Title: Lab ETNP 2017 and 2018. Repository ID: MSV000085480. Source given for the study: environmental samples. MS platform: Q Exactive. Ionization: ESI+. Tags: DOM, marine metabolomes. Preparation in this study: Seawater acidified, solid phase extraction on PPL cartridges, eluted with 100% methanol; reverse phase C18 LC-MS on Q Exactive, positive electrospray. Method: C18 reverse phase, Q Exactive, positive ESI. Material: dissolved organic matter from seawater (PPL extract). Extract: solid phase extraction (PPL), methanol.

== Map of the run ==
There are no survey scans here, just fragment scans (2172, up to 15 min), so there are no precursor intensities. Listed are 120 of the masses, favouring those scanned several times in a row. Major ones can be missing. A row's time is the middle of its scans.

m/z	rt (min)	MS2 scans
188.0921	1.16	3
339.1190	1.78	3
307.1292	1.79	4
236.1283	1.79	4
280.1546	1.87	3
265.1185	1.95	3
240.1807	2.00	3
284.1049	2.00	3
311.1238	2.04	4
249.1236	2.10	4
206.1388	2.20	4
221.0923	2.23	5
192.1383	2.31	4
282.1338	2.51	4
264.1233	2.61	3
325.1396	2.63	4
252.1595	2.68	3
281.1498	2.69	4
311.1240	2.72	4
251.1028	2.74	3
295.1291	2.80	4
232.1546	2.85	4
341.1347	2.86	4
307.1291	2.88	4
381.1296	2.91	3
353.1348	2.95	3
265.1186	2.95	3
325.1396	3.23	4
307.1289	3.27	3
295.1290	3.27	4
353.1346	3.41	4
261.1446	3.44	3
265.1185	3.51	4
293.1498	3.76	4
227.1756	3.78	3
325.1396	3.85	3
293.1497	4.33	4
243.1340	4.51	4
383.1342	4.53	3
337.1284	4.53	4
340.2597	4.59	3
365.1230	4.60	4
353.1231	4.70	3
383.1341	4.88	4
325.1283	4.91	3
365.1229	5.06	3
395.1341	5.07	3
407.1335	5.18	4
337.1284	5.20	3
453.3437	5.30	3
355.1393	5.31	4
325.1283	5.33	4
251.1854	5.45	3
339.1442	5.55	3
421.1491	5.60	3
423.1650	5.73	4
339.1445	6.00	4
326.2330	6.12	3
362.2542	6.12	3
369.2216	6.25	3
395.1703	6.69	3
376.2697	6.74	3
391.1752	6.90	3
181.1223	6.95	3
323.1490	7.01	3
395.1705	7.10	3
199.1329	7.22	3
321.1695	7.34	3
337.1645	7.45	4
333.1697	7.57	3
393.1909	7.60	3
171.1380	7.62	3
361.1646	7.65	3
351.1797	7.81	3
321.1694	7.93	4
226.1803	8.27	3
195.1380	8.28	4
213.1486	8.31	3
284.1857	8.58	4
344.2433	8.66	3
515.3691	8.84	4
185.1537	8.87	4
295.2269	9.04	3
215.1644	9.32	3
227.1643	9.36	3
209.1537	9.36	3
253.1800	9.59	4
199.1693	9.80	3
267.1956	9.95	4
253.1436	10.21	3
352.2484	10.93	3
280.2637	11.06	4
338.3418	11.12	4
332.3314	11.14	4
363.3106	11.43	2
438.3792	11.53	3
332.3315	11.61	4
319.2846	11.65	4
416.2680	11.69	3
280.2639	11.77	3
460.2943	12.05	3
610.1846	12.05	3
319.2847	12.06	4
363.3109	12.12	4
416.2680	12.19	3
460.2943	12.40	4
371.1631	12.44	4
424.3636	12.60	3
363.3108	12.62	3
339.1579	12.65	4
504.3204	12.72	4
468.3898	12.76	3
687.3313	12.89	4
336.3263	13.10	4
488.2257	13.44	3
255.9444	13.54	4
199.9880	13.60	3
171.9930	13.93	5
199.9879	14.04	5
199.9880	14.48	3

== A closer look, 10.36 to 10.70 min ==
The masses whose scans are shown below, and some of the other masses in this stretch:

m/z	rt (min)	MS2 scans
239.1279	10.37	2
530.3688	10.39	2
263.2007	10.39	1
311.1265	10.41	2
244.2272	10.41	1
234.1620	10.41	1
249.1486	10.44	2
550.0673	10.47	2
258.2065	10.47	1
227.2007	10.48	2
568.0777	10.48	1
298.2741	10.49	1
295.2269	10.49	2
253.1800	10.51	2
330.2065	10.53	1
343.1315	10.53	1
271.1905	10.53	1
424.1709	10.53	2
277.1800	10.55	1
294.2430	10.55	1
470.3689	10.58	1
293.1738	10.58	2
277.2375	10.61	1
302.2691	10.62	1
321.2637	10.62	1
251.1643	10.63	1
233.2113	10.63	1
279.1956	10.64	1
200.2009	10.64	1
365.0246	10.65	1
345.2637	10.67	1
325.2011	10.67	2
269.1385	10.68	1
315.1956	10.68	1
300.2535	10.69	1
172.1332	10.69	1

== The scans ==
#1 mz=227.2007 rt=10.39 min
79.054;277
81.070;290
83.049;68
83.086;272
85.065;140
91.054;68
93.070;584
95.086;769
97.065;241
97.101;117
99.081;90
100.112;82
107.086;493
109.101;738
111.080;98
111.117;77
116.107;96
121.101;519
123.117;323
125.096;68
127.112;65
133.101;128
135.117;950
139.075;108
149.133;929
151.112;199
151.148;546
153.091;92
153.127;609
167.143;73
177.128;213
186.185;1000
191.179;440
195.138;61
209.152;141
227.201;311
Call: Ion C14H27O2+, likely [M+H]+ of C14H26O2; structure open. (p = 0.98).
Peak formulas, by exact mass:
  m/z 227.201 C14H27O2+ precursor
  m/z 191.179 C14H23+ (2 H2O lost)
  m/z 167.143 C11H19O+ (C3H8O lost)
  m/z 153.127 C10H17O+ (C4H10O lost)
  m/z 151.148 C11H19+ (C3H8O2 lost)
  m/z 149.133 C11H17+
  m/z 127.112 C8H15O+
  m/z 125.096 C8H13O+
  m/z 123.117 C9H15+
  m/z 121.101 C9H13+
  m/z 111.117 C8H15+
  m/z 111.080 C7H11O+
  m/z 109.101 C8H13+
  m/z 107.086 C8H11+
  m/z 99.081 C6H11O+
  m/z 97.101 C7H13+
  m/z 97.065 C6H9O+
  m/z 95.086 C7H11+
  m/z 93.070 C7H9+
  m/z 91.054 C7H7+
  m/z 85.065 C5H9O+
  m/z 83.086 C6H11+
  m/z 83.049 C5H7O+
  m/z 81.070 C6H9+
  m/z 79.054 C6H7+

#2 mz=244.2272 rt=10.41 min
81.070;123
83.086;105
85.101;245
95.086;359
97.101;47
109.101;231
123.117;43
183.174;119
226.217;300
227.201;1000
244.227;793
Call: [M+H]+ of C14H29NO2; a weak lead is N-lauroylethanolamine, CCCCCCCCCCCC(=O)NCCO or something close to it. (p = 0.52). Likely class: Organonitrogen compounds.
Peak formulas, by exact mass:
  m/z 244.227 C14H30NO2+ precursor
  m/z 227.201 C14H27O2+ (NH3 lost)
  m/z 226.217 C14H28NO+ (H2O lost)
  m/z 183.174 C12H23O+ (C2H7NO lost)
  m/z 123.117 C9H15+
  m/z 109.101 C8H13+
  m/z 97.101 C7H13+
  m/z 95.086 C7H11+
  m/z 85.101 C6H13+
  m/z 83.086 C6H11+
  m/z 81.070 C6H9+

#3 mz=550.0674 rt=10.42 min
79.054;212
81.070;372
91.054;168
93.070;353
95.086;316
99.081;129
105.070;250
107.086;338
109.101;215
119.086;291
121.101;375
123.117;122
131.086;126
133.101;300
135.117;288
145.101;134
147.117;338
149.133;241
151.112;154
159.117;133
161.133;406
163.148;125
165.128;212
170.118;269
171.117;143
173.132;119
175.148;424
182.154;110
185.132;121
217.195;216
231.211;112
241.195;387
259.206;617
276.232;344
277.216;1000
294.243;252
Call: Fragments with one fitting formula: 173.132 C13H17+, 171.117 C13H15+, 170.118 C9H16NO2+, 165.128 C11H17O+, 163.148 C12H19+, 161.133 C12H17+, 159.117 C12H15+, 151.112 C10H15O+, 149.133 C11H17+, 147.117 C11H15+, 145.101 C11H13+, 135.117 C10H15+, 133.101 C10H13+, 131.086 C10H11+, 123.117 C9H15+, 121.101 C9H13+, 119.086 C9H11+, 109.101 C8H13+, 107.086 C8H11+, 105.070 C8H9+, 99.081 C6H11O+, 95.086 C7H11+, 93.070 C7H9+, 91.054 C7H7+, 81.070 C6H9+, 79.054 C6H7+. Possible markers: 91.054 (benzyl or tropylium).

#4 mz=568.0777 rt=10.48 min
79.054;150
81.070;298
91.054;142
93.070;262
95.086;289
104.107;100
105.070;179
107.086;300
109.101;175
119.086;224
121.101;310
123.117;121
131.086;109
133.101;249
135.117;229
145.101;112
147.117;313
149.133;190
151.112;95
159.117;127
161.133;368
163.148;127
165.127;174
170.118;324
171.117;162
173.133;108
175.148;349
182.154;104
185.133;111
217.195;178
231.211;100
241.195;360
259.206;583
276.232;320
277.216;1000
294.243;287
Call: Fragments with one fitting formula: 173.133 C13H17+, 171.117 C13H15+, 170.118 C9H16NO2+, 165.127 C11H17O+, 163.148 C12H19+, 161.133 C12H17+, 159.117 C12H15+, 151.112 C10H15O+, 149.133 C11H17+, 147.117 C11H15+, 145.101 C11H13+, 135.117 C10H15+, 133.101 C10H13+, 131.086 C10H11+, 123.117 C9H15+, 121.101 C9H13+, 119.086 C9H11+, 109.101 C8H13+, 107.086 C8H11+, 105.070 C8H9+, 104.107 C5H14NO+, 95.086 C7H11+, 93.070 C7H9+, 91.054 C7H7+, 81.070 C6H9+, 79.054 C6H7+.

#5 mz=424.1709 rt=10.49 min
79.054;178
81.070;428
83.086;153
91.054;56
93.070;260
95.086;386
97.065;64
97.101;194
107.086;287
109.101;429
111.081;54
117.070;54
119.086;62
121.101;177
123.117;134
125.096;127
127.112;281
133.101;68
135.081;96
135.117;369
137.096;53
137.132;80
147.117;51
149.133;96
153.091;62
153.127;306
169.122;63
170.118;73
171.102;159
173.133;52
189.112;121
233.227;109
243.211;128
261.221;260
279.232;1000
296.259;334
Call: Fragments with one fitting formula: 173.133 C13H17+, 171.102 C9H15O3+, 170.118 C9H16NO2+, 169.122 C10H17O2+, 153.127 C10H17O+, 153.091 C9H13O2+, 149.133 C11H17+, 147.117 C11H15+, 137.132 C10H17+, 137.096 C9H13O+, 135.117 C10H15+, 135.081 C9H11O+, 133.101 C10H13+, 127.112 C8H15O+, 125.096 C8H13O+, 123.117 C9H15+, 121.101 C9H13+, 119.086 C9H11+, 117.070 C9H9+, 111.081 C7H11O+, 109.101 C8H13+, 107.086 C8H11+, 97.101 C7H13+, 97.065 C6H9O+, 95.086 C7H11+, 93.070 C7H9+, 91.054 C7H7+, 83.086 C6H11+, 81.070 C6H9+, 79.054 C6H7+.

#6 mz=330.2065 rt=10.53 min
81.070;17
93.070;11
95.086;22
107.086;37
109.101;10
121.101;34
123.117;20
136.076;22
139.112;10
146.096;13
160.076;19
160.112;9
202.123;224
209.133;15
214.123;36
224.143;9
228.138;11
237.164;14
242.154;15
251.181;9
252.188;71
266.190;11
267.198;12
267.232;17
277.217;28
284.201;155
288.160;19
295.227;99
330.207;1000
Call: [M+H]+ of C20H27NO3; a weak lead is CC(C)c1ccc2c(c1)C(=NO)CC1C(C)(C(=O)O)CCCC21C or something close to it. (p = 0.51). Likely class: Prenol lipids.
Possible structures for C20H27NO3 [M+H]+ (probability):
  23% CC(C)c1ccc2c(c1)C(=NO)CC1C(C)(C(=O)O)CCCC21C
  10% CC(C)c1ccc2c(c1)NC(=O)CC1C(C)(C(=O)O)CCCC21C
  67% not listed
Peak formulas, by exact mass:
  m/z 330.207 C20H28NO3+ precursor
  m/z 288.160 C17H22NO3+ (C3H6 lost)
  m/z 284.201 C19H26NO+ (CH2O2 lost)
  m/z 252.188 C19H24+•
  m/z 251.181 C19H23+ (CH5NO3 lost)
  m/z 242.154 C16H20NO+ (C4H8O2 lost)
  m/z 237.164 C18H21+ (C2H7NO3 lost)
  m/z 228.138 C15H18NO+
  m/z 224.143 C16H18N+
  m/z 214.123 C14H16NO+
  m/z 209.133 C16H17+
  m/z 202.123 C13H16NO+
  m/z 160.112 C11H14N+
  m/z 160.076 C10H10NO+
  m/z 146.096 C10H12N+
  m/z 139.112 C9H15O+
  m/z 136.076 C8H10NO+
  m/z 123.117 C9H15+
  m/z 121.101 C9H13+
  m/z 109.101 C8H13+
  m/z 107.086 C8H11+
  m/z 95.086 C7H11+
  m/z 93.070 C7H9+
  m/z 81.070 C6H9+

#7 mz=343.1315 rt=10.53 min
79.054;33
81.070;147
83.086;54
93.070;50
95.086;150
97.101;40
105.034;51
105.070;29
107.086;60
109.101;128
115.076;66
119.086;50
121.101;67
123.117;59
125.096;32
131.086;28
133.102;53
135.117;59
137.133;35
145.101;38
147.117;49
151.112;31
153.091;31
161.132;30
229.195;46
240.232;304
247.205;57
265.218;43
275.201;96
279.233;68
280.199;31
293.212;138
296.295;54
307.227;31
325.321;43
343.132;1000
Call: Fragments with one fitting formula: 161.132 C12H17+, 153.091 C9H13O2+, 151.112 C10H15O+, 147.117 C11H15+, 145.101 C11H13+, 137.133 C10H17+, 135.117 C10H15+, 133.102 C10H13+, 131.086 C10H11+, 125.096 C8H13O+, 123.117 C9H15+, 121.101 C9H13+, 119.086 C9H11+, 115.076 C6H11O2+, 109.101 C8H13+, 107.086 C8H11+, 105.070 C8H9+, 97.101 C7H13+, 95.086 C7H11+, 93.070 C7H9+, 83.086 C6H11+, 81.070 C6H9+, 79.054 C6H7+.

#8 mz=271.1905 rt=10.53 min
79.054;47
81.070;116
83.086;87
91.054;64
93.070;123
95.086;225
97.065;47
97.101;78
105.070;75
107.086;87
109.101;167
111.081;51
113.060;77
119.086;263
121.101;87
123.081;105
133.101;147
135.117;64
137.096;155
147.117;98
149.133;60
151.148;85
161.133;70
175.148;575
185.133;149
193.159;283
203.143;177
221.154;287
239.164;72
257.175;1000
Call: Tentatively the lipid FA 14:2;O2 methyl ester (C15H26O4, [M+H]+). (p = 0.55).
Peak formulas, by exact mass:
  m/z 257.175 C14H25O4+ (CH2 lost)
  m/z 239.164 C14H23O3+ (CH4O lost)
  m/z 221.154 C14H21O2+
  m/z 203.143 C14H19O+
  m/z 193.159 C13H21O+ (C2H6O3 lost)
  m/z 185.133 C14H17+
  m/z 175.148 C13H19+
  m/z 161.133 C12H17+
  m/z 151.148 C11H19+
  m/z 149.133 C11H17+
  m/z 147.117 C11H15+
  m/z 137.096 C9H13O+
  m/z 135.117 C10H15+
  m/z 133.101 C10H13+
  m/z 123.081 C8H11O+
  m/z 121.101 C9H13+
  m/z 119.086 C9H11+
  m/z 113.060 C6H9O2+
  m/z 111.081 C7H11O+
  m/z 109.101 C8H13+
  m/z 107.086 C8H11+
  m/z 105.070 C8H9+
  m/z 97.101 C7H13+
  m/z 97.065 C6H9O+
  m/z 95.086 C7H11+
  m/z 93.070 C7H9+
  m/z 91.054 C7H7+
  m/z 83.086 C6H11+
  m/z 81.070 C6H9+
  m/z 79.054 C6H7+

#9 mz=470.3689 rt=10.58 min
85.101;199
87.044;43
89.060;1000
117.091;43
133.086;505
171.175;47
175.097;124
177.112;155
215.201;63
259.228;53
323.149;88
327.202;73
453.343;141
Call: Tentatively CCCCCCCCCOCCOCCOCCOCCOCCOCCOCCO (C23H48O8, [M+NH4]+). (p = 0.61). Likely class: Organooxygen compounds.
Possible structures for C23H48O8 [M+NH4]+ (probability):
  61% CCCCCCCCCOCCOCCOCCOCCOCCOCCOCCO
  39% not listed
Peak formulas, by exact mass:
  m/z 453.343 C23H49O8+ (NH3 lost)
  m/z 327.202 C14H31O8+
  m/z 215.201 C13H27O2+
  m/z 177.112 C8H17O4+
  m/z 175.097 C8H15O4+
  m/z 171.175 C11H23O+
  m/z 133.086 C6H13O3+
  m/z 117.091 C6H13O2+
  m/z 89.060 C4H9O2+
  m/z 87.044 C4H7O2+
  m/z 85.101 C6H13+

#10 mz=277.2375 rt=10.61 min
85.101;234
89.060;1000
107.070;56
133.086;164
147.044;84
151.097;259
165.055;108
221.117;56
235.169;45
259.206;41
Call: Tentatively 2-[2-(2-nonoxyethoxy)ethoxy]ethanol, CCCCCCCCCOCCOCCOCCO (C15H32O4, [M+H]+). (p = 0.59). Likely class: Organooxygen compounds.
Possible structures for C15H32O4 [M+H]+ (probability):
  59% 2-[2-(2-nonoxyethoxy)ethoxy]ethanol, CCCCCCCCCOCCOCCOCCO
  41% not listed
Peak formulas, by exact mass:
  m/z 151.097 C6H15O4+
  m/z 107.070 C4H11O3+
  m/z 85.101 C6H13+

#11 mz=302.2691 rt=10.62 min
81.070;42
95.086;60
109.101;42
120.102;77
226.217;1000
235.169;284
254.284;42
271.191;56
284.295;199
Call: Ion C17H36NO3+, likely [M+H]+ of C17H35NO3; structure open. (p = 0.75). Likely class: Fatty Acyls.
Peak formulas, by exact mass:
  m/z 226.217 C14H28NO+ (C3H8O2 lost)
  m/z 120.102 C5H14NO2+
  m/z 109.101 C8H13+
  m/z 95.086 C7H11+
  m/z 81.070 C6H9+

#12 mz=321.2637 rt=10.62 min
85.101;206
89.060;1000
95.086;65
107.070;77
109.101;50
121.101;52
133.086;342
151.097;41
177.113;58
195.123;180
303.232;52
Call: [M+H]+ of C17H36O5; a weak lead is 2-[2-[2-(2-nonoxyethoxy)ethoxy]ethoxy]ethanol, CCCCCCCCCOCCOCCOCCOCCO or something close to it. (p = 0.51). Likely class: Organooxygen compounds.
Possible structures for C17H36O5 [M+H]+ (probability):
  20% 2-[2-[2-(2-nonoxyethoxy)ethoxy]ethoxy]ethanol, CCCCCCCCCOCCOCCOCCOCCO
  80% not listed
Peak formulas, by exact mass:
  m/z 195.123 C8H19O5+
  m/z 151.097 C6H15O4+
  m/z 121.101 C9H13+
  m/z 109.101 C8H13+
  m/z 107.070 C4H11O3+
  m/z 95.086 C7H11+
  m/z 85.101 C6H13+

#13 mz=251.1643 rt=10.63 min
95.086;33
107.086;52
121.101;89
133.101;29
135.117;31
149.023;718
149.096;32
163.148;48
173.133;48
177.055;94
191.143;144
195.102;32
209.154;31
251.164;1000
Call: Ion C15H23O3+, likely [M+H]+ of C15H22O3; structure open.

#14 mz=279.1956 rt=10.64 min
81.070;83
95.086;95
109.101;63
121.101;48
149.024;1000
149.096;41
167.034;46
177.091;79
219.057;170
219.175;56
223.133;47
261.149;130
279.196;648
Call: Ion formula C17H27O3+; adduct and structure open.

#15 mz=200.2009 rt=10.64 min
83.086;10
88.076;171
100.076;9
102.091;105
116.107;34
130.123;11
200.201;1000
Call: Likely Dodecanamide, CCCCCCCCCCCC(N)=O or a close isomer (C12H25NO, [M+H]+). (p = 0.82). Likely class: Fatty Acyls.
Peak formulas, by exact mass:
  m/z 200.201 C12H26NO+ precursor
  m/z 130.123 C7H16NO+ (C5H10 lost)
  m/z 116.107 C6H14NO+ (C6H12 lost)
  m/z 102.091 C5H12NO+ (C7H14 lost)
  m/z 100.076 C5H10NO+
  m/z 88.076 C4H10NO+
  m/z 83.086 C6H11+

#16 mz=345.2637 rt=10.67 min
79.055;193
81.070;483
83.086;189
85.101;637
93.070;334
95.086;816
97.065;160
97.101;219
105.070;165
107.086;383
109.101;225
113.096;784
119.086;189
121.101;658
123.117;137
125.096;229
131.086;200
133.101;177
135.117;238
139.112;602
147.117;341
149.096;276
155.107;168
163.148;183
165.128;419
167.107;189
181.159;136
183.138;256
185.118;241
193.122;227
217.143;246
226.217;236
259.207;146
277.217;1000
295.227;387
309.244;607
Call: Tentatively the lipid FA 18:1;O3 methyl ester (C19H36O5, [M+H]+). (p = 0.54).
Peak formulas, by exact mass:
  m/z 295.227 C18H31O3+
  m/z 277.217 C18H29O2+
  m/z 217.143 C11H21O4+
  m/z 185.118 C10H17O3+
  m/z 183.138 C11H19O2+
  m/z 181.159 C12H21O+
  m/z 167.107 C10H15O2+
  m/z 165.128 C11H17O+
  m/z 163.148 C12H19+
  m/z 155.107 C9H15O2+
  m/z 149.096 C10H13O+
  m/z 147.117 C11H15+
  m/z 139.112 C9H15O+
  m/z 135.117 C10H15+
  m/z 133.101 C10H13+
  m/z 131.086 C10H11+
  m/z 125.096 C8H13O+
  m/z 123.117 C9H15+
  m/z 121.101 C9H13+
  m/z 119.086 C9H11+
  m/z 113.096 C7H13O+
  m/z 109.101 C8H13+
  m/z 107.086 C8H11+
  m/z 105.070 C8H9+
  m/z 97.101 C7H13+
  m/z 97.065 C6H9O+
  m/z 95.086 C7H11+
  m/z 93.070 C7H9+
  m/z 85.101 C6H13+
  m/z 83.086 C6H11+
  m/z 81.070 C6H9+
  m/z 79.055 C6H7+

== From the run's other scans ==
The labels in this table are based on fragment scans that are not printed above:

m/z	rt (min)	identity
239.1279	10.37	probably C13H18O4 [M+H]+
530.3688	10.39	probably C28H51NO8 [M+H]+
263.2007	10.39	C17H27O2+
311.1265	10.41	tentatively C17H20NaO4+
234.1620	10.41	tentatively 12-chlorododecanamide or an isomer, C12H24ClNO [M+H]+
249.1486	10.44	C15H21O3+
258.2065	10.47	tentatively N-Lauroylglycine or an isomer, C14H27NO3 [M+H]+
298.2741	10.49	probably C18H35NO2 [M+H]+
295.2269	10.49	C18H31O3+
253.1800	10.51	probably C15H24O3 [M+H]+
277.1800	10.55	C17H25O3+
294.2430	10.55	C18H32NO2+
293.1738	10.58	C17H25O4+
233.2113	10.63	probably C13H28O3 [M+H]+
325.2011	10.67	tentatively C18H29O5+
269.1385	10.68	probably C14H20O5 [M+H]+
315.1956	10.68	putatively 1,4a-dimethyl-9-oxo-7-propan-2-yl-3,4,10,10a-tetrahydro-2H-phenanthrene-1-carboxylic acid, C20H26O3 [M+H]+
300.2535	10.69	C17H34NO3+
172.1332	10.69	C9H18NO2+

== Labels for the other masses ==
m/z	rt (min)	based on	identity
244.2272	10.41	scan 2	tentatively N-lauroylethanolamine or an isomer, C14H29NO2 [M+H]+
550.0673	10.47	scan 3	no label
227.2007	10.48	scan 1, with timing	probably [M+H-NH3]+ of the molecule that gives 244.2272 (tentatively N-lauroylethanolamine or an isomer)
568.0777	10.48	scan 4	no label
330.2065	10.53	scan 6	tentatively CC(C)c1ccc2c(c1)C(=NO)CC1C(C)(C(=O)O)CCCC21C or an isomer, C20H27NO3 [M+H]+
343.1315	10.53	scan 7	no label
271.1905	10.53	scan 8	tentatively FA 14:2;O2 methyl ester, C15H26O4 [M+H]+
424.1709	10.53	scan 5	no label
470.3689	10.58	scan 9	tentatively CCCCCCCCCOCCOCCOCCOCCOCCOCCOCCO, C23H48O8 [M+NH4]+, usually a lab contaminant
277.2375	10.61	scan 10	tentatively 2-[2-(2-nonoxyethoxy)ethoxy]ethanol, C15H32O4 [M+H]+, usually a lab contaminant
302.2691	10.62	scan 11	probably C17H35NO3 [M+H]+
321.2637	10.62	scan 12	tentatively 2-[2-[2-(2-nonoxyethoxy)ethoxy]ethoxy]ethanol or an isomer, C17H36O5 [M+H]+, usually a lab contaminant
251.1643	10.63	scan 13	probably C15H22O3 [M+H]+
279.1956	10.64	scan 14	probably C17H27O3+
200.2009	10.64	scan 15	likely Dodecanamide or an isomer, C12H25NO [M+H]+, usually a lab contaminant
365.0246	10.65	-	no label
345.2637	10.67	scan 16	tentatively FA 18:1;O3 methyl ester, C19H36O5 [M+H]+

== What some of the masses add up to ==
- At 10.41 min, 2 masses probably come from one molecule, tentatively N-lauroylethanolamine or an isomer (C14H29NO2): 244.2272 [M+H]+ and 227.2007 [M+H-NH3]+.